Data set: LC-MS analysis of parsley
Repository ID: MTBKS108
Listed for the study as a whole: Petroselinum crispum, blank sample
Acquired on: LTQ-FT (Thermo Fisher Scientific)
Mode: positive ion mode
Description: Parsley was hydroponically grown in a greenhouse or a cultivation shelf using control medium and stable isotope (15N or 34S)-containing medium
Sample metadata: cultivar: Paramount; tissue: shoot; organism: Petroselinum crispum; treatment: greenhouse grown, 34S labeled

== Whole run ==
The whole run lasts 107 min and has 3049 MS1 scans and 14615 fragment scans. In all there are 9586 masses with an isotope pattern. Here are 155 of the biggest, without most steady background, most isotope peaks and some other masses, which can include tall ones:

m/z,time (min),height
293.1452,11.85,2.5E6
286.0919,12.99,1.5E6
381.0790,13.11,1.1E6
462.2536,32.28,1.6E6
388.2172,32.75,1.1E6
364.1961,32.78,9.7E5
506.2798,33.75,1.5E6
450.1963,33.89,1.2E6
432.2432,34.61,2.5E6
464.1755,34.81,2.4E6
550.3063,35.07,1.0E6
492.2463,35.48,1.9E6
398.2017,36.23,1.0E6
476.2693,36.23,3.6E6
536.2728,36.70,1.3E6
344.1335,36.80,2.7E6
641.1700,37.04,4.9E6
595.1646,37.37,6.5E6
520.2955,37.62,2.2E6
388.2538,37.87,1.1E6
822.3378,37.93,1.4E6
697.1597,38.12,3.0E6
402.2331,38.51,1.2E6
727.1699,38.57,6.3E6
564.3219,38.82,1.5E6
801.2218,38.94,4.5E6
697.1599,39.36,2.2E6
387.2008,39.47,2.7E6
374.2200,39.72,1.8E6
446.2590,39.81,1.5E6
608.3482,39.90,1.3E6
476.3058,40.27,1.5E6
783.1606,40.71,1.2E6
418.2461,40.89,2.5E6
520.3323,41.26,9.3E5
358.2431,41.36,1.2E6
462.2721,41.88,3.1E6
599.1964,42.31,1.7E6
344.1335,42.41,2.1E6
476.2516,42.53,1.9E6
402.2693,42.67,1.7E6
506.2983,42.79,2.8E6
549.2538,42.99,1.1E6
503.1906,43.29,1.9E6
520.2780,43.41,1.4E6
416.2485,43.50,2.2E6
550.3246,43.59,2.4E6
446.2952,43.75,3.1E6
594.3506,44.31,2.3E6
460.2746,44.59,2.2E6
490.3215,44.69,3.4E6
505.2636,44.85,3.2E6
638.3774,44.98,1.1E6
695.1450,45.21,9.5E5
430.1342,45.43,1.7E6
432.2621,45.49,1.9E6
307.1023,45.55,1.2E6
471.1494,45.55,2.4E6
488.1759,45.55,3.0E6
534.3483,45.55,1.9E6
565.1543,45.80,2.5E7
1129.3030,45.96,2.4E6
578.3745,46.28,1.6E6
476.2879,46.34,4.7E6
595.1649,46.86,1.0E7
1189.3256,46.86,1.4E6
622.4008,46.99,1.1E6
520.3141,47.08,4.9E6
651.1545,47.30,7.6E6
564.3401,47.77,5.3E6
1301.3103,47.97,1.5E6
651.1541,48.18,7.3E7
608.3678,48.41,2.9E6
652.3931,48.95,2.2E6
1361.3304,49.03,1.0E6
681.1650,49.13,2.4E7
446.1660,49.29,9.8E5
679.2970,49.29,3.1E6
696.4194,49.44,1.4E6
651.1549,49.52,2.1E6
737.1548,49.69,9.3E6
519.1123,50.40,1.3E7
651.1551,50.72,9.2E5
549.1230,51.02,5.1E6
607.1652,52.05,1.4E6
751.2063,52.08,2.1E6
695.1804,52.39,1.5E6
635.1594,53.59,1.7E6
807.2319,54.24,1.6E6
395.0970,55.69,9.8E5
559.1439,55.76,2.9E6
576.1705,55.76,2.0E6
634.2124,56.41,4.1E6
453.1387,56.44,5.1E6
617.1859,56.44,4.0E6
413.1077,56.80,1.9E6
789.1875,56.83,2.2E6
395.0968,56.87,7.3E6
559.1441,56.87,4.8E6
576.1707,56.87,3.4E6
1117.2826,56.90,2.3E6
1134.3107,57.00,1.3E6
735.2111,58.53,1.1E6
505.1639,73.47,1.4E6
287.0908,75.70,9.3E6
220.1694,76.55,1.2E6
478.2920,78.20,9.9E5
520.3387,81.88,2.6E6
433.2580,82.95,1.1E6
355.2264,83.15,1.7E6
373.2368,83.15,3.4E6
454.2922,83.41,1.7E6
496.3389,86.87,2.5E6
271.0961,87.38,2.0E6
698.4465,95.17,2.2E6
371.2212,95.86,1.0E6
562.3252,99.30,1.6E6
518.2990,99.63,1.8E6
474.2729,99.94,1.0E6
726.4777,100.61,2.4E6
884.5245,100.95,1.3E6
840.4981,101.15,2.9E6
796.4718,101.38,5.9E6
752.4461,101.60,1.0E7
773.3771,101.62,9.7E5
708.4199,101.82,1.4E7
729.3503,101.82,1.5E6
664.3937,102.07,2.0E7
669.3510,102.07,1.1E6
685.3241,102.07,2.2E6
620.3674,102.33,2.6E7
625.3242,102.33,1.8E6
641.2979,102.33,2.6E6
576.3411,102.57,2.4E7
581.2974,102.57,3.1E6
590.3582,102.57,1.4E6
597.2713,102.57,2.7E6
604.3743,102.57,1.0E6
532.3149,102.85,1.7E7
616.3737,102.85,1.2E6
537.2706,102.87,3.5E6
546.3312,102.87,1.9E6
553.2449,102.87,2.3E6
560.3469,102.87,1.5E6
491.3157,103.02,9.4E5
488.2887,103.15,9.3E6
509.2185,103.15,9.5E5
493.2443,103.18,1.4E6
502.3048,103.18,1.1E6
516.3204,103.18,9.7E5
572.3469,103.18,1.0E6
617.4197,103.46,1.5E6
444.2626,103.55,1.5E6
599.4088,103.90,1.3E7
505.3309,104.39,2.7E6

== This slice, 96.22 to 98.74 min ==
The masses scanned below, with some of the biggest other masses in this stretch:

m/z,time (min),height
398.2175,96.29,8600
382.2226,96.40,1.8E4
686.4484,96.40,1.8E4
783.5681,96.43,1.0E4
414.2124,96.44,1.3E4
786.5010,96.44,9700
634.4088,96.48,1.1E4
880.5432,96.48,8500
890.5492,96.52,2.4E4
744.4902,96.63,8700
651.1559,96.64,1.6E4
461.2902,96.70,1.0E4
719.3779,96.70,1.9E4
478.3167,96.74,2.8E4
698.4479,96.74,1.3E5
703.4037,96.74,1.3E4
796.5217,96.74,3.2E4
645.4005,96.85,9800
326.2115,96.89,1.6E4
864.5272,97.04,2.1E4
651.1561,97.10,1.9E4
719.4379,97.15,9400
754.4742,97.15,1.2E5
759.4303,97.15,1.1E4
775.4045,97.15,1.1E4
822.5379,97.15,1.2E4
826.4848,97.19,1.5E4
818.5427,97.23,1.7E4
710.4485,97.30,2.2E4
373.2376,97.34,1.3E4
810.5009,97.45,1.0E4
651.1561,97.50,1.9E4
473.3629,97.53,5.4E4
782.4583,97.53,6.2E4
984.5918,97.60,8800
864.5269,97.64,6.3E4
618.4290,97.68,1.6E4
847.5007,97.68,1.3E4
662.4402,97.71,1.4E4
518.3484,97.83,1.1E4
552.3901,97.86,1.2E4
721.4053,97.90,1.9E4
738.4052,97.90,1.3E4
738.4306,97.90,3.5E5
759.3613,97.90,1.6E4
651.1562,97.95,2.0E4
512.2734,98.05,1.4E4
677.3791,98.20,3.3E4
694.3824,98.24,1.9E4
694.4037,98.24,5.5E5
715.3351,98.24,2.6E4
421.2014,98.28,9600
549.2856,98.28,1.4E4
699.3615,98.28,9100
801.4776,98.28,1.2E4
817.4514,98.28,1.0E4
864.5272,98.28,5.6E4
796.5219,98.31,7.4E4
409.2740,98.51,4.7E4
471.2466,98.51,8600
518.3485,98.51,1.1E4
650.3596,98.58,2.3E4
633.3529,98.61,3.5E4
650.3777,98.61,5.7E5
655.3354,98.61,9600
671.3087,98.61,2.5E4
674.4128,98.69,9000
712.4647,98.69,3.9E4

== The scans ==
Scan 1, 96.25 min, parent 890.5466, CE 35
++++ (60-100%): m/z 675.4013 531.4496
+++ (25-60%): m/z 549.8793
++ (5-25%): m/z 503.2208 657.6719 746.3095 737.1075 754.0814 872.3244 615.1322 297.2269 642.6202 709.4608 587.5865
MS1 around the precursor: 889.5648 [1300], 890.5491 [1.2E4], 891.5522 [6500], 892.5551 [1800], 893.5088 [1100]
Ion formula probably C45H80NO16+. Confidence 0.66.

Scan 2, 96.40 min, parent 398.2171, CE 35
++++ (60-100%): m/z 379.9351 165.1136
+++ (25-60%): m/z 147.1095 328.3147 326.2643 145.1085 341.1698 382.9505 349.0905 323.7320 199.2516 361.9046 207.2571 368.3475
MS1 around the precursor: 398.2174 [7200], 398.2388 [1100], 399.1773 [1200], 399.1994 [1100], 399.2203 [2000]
Formula: undetermined. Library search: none.

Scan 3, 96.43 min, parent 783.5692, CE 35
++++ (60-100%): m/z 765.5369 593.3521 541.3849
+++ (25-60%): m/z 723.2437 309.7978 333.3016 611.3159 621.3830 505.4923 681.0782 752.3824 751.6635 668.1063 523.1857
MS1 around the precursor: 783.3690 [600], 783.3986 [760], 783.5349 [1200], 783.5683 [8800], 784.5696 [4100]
Ion formula probably C44H81NO8P+. The selected precursor is its M+1 isotope peak.

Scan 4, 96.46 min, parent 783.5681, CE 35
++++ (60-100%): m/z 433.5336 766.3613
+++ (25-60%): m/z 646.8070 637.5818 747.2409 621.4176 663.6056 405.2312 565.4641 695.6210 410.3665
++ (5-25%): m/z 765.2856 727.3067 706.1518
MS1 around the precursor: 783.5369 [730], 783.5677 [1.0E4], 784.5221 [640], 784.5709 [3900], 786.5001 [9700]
Ion formula probably C44H81NO8P+. The selected precursor is its M+1 isotope peak.

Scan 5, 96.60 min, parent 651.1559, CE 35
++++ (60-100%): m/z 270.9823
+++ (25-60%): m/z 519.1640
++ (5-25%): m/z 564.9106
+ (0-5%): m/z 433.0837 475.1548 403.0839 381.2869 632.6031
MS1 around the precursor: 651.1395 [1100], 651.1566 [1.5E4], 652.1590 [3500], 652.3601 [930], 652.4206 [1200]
The ion is C29H31O17+. A better scan would help confirm this. Much of the strong signal is not assigned to this ion.

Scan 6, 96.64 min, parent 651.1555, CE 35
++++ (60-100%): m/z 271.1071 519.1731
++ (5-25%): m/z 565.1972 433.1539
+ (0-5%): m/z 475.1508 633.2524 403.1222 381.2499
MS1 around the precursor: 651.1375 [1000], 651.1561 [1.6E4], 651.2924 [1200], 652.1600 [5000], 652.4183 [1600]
The ion is C29H31O17+. A better scan would help confirm this. Much of the strong signal is not assigned to this ion.

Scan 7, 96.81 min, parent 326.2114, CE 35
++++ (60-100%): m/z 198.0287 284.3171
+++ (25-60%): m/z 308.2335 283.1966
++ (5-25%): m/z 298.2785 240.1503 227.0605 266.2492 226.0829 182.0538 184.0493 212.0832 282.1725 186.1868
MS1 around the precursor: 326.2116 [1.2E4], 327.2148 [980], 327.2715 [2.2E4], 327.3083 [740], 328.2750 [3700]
Ion formula probably C21H28NO2+. A better scan would help confirm this. Much of the strong signal is not assigned to this ion.

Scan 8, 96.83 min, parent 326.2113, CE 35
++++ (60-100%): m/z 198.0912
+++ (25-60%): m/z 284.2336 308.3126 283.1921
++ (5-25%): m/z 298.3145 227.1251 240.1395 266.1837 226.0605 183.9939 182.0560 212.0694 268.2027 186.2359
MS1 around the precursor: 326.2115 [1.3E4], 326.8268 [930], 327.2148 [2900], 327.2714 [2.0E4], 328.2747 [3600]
Ion formula probably C21H28NO2+. Much of the strong signal is not assigned to this ion.

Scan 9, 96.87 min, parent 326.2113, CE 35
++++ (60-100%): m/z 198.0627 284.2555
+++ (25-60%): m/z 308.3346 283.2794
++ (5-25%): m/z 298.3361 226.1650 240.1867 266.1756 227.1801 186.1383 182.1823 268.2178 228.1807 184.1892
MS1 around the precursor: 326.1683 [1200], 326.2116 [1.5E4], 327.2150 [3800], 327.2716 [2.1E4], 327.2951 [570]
Ion formula probably C21H28NO2+. Much of the strong signal is not assigned to this ion.

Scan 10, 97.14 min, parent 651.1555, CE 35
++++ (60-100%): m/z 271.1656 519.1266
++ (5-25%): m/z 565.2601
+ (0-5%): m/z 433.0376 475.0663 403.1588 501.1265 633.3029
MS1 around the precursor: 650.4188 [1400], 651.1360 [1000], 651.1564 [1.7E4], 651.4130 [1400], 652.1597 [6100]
The ion is C29H31O17+. A better scan would help confirm this. Much of the strong signal is not assigned to this ion.

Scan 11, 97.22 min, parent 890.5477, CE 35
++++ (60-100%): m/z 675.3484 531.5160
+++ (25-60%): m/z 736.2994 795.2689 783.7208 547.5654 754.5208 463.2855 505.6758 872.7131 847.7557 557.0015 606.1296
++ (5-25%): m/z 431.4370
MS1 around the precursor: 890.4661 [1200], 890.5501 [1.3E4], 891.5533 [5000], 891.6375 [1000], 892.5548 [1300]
Ion formula probably C45H80NO16+.

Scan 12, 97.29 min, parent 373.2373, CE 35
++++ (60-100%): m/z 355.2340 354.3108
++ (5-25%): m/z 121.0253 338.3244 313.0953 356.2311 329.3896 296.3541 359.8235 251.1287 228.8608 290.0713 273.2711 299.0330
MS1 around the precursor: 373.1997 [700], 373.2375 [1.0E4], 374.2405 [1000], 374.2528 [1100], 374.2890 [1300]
Ion formula probably C23H33O4+. Much of the strong signal is not assigned to this ion.

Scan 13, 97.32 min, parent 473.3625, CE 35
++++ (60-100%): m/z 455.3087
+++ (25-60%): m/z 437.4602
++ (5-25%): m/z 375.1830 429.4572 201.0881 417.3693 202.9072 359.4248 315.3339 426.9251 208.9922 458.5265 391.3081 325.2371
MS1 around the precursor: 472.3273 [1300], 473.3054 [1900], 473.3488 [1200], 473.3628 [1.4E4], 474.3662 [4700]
Ion formula probably C30H49O4+. Much of the strong signal is not assigned to this ion.

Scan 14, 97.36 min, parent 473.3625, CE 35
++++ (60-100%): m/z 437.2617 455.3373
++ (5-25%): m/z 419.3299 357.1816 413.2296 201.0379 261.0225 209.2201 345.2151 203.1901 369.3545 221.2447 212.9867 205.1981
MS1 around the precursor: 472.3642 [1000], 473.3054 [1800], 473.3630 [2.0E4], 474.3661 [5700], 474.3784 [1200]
Ion formula probably C30H49O4+. Much of the strong signal is not assigned to this ion.

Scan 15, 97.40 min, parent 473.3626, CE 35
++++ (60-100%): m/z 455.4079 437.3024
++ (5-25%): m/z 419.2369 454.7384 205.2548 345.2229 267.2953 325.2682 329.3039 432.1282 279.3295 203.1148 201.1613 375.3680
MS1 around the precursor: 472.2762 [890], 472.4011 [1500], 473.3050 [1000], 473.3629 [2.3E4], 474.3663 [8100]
Ion formula probably C30H49O4+. Much of the strong signal is not assigned to this ion.

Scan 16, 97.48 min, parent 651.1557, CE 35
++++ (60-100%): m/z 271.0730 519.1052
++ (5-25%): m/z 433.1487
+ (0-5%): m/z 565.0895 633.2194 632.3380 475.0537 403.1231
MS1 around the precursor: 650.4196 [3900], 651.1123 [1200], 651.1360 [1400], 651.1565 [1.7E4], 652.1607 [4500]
The ion is C29H31O17+. A better scan would help confirm this.

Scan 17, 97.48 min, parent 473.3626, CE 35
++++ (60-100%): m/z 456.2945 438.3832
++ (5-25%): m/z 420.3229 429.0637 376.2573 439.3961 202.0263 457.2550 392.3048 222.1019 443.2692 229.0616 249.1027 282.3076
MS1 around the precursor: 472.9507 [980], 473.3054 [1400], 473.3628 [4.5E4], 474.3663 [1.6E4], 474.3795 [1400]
Ion formula probably C30H49O4+. A better scan would help confirm this. Much of the strong signal is not assigned to this ion.

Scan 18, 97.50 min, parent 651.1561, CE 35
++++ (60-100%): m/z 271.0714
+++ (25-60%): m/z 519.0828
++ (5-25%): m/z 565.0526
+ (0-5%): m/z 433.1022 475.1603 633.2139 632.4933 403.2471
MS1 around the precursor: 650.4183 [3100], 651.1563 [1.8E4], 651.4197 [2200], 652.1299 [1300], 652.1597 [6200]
The ion is C29H31O17+. A better scan would help confirm this. Much of the strong signal is not assigned to this ion.

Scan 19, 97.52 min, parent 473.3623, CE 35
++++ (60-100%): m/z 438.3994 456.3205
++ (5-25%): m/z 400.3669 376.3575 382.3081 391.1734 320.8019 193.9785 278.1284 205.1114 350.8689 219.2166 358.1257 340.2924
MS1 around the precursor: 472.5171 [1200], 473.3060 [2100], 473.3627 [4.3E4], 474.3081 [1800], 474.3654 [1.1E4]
Ion formula probably C30H49O4+. A better scan would help confirm this. Much of the strong signal is not assigned to this ion.

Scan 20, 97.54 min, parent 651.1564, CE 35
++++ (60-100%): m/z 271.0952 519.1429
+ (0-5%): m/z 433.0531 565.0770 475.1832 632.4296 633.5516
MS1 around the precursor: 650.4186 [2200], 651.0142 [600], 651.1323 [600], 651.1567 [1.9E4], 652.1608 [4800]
The ion is C29H31O17+. A better scan would help confirm this.

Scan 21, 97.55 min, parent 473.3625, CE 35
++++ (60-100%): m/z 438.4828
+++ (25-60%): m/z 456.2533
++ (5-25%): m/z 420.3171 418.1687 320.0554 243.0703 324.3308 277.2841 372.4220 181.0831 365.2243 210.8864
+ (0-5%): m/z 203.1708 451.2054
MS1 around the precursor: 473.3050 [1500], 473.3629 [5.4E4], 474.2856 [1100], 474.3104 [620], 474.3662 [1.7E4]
Ion formula probably C30H49O4+. Much of the strong signal is not assigned to this ion.

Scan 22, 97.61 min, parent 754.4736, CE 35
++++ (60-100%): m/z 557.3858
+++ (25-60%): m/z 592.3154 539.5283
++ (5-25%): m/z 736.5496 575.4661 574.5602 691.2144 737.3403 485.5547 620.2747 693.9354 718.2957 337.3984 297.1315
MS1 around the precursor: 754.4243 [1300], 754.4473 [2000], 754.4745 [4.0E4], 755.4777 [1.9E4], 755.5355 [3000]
Ion formula probably C40H68NO12+. Much of the strong signal is not assigned to this ion.

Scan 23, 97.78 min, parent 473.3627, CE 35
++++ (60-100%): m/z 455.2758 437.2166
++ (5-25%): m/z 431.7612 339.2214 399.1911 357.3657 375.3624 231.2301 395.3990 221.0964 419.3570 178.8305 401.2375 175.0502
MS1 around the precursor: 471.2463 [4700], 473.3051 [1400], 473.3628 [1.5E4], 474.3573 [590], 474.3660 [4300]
Ion formula probably C30H49O4+. Much of the strong signal is not assigned to this ion.

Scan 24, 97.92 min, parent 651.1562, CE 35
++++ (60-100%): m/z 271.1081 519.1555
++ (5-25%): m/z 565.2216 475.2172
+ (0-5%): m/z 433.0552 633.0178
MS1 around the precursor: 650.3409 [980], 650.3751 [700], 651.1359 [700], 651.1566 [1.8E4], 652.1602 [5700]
The ion is C29H31O17+. A better scan would help confirm this. Much of the strong signal is not assigned to this ion.

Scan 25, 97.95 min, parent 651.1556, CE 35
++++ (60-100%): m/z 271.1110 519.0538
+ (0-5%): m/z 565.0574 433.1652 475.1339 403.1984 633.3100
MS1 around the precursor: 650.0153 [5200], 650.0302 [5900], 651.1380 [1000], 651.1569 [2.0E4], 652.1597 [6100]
The ion is C29H31O17+. A better scan would help confirm this. Confidence 0.98.
Peak formulas, by exact mass:
- m/z 519.0538 C26H15O12+
- m/z 433.1652 C26H25O6+
- m/z 271.1110 C20H15O+

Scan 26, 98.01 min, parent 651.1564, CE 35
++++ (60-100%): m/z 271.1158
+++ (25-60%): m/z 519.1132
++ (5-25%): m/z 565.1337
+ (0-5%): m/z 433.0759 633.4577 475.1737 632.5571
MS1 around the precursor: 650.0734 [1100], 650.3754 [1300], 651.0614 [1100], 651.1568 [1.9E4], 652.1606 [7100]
The ion is C29H31O17+. A better scan would help confirm this.

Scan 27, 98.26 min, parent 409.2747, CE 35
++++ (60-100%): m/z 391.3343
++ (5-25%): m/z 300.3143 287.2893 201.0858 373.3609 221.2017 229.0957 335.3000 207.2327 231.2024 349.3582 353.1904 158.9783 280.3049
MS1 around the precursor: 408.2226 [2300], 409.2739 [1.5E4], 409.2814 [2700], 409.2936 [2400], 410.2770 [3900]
Ion formula probably C27H37O3+. A better scan would help confirm this. Much of the strong signal is not assigned to this ion.

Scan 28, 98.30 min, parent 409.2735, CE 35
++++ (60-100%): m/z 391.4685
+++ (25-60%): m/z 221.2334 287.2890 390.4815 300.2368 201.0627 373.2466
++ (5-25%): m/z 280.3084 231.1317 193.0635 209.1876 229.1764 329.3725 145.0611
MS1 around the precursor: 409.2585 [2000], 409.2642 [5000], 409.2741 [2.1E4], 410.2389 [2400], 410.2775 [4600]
Ion formula probably C27H37O3+. A better scan would help confirm this. Much of the strong signal is not assigned to this ion.

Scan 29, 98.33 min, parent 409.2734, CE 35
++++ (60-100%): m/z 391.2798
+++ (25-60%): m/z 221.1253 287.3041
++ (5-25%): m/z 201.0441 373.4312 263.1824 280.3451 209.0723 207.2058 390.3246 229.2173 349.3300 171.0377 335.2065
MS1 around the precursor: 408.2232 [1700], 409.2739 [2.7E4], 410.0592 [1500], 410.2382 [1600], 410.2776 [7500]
Ion formula probably C27H37O3+. A better scan would help confirm this. Much of the strong signal is not assigned to this ion.

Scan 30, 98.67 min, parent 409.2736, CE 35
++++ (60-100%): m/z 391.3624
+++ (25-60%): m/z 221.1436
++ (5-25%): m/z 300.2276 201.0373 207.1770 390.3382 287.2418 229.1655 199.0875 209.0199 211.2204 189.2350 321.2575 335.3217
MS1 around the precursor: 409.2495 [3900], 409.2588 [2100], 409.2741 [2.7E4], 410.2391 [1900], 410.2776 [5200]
Ion formula probably C27H37O3+. A better scan would help confirm this. Much of the strong signal is not assigned to this ion.

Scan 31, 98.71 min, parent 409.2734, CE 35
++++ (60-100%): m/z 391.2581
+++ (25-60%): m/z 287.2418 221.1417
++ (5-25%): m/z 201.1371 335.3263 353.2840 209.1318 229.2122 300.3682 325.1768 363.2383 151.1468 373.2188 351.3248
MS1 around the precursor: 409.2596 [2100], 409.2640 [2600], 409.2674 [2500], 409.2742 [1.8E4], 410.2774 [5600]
Ion formula probably C27H37O3+. Much of the strong signal is not assigned to this ion.

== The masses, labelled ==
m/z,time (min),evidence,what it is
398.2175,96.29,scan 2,unassigned
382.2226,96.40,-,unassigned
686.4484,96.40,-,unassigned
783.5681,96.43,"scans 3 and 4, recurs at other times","perhaps an isotope peak of C44H81NO8P+ (perhaps background, or a peak's tail)"
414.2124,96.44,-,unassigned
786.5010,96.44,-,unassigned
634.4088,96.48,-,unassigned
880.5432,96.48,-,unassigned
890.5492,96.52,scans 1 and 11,tentatively C45H80NO16+
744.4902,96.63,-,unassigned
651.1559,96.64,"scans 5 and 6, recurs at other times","probably C29H31O17+ (the spectrum may be mixed) (perhaps background, or a peak's tail)"
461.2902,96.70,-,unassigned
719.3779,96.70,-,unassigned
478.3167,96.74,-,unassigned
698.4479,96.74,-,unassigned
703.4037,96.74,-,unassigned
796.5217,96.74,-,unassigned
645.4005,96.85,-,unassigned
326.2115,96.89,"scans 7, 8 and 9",tentatively C21H28NO2+ (the spectrum may be mixed)
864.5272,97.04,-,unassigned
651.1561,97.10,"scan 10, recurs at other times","probably C29H31O17+ (the spectrum may be mixed) (perhaps background, or a peak's tail)"
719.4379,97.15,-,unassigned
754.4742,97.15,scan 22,"tentatively C40H68NO12+ (the spectrum may be mixed), which with 759.4303 and 775.4045 fits [M+NH4]+ of C40H64O12"
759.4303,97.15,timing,probably [M+Na]+ of the molecule that gives 754.4742 (tentatively C40H64O12)
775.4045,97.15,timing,probably [M+K]+ of the molecule that gives 754.4742 (tentatively C40H64O12)
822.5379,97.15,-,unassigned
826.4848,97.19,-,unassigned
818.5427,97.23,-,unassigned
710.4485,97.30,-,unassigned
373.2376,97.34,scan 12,tentatively C23H33O4+ (the spectrum may be mixed)
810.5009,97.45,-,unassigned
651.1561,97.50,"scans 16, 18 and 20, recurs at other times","probably C29H31O17+ (perhaps background, or a peak's tail)"
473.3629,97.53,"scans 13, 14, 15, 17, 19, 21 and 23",tentatively C30H49O4+ (the spectrum may be mixed)
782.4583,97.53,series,"likely an ethoxylated polymer, one of a series 44.026 Da apart in neutral mass"
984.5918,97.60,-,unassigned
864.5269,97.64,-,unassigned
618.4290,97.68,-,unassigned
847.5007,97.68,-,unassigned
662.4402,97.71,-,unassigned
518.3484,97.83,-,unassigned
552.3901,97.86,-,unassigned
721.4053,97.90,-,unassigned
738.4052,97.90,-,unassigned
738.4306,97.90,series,"likely an ethoxylated polymer, one of a series 44.026 Da apart in neutral mass"
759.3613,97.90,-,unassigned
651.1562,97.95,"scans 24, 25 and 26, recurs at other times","probably C29H31O17+ (the spectrum may be mixed) (perhaps background, or a peak's tail)"
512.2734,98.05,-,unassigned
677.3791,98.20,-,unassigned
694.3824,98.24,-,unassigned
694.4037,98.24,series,"likely an ethoxylated polymer, one of a series 44.026 Da apart in neutral mass"
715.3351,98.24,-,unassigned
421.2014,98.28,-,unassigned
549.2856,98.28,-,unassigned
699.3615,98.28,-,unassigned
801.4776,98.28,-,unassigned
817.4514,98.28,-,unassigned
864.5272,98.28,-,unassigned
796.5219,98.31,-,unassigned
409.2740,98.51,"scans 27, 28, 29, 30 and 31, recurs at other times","tentatively C27H37O3+ (the spectrum may be mixed) (perhaps background, or a peak's tail)"
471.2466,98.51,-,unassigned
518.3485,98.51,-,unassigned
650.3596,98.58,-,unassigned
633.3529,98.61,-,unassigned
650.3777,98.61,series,"likely an ethoxylated polymer, one of a series 44.026 Da apart in neutral mass"
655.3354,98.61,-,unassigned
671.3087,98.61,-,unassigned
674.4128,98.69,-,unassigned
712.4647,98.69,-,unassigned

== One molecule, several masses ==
- At 97.15 min, 3 masses probably come from one molecule, C40H64O12: 754.4742 [M+NH4]+, 759.4303 [M+Na]+ and 775.4045 [M+K]+.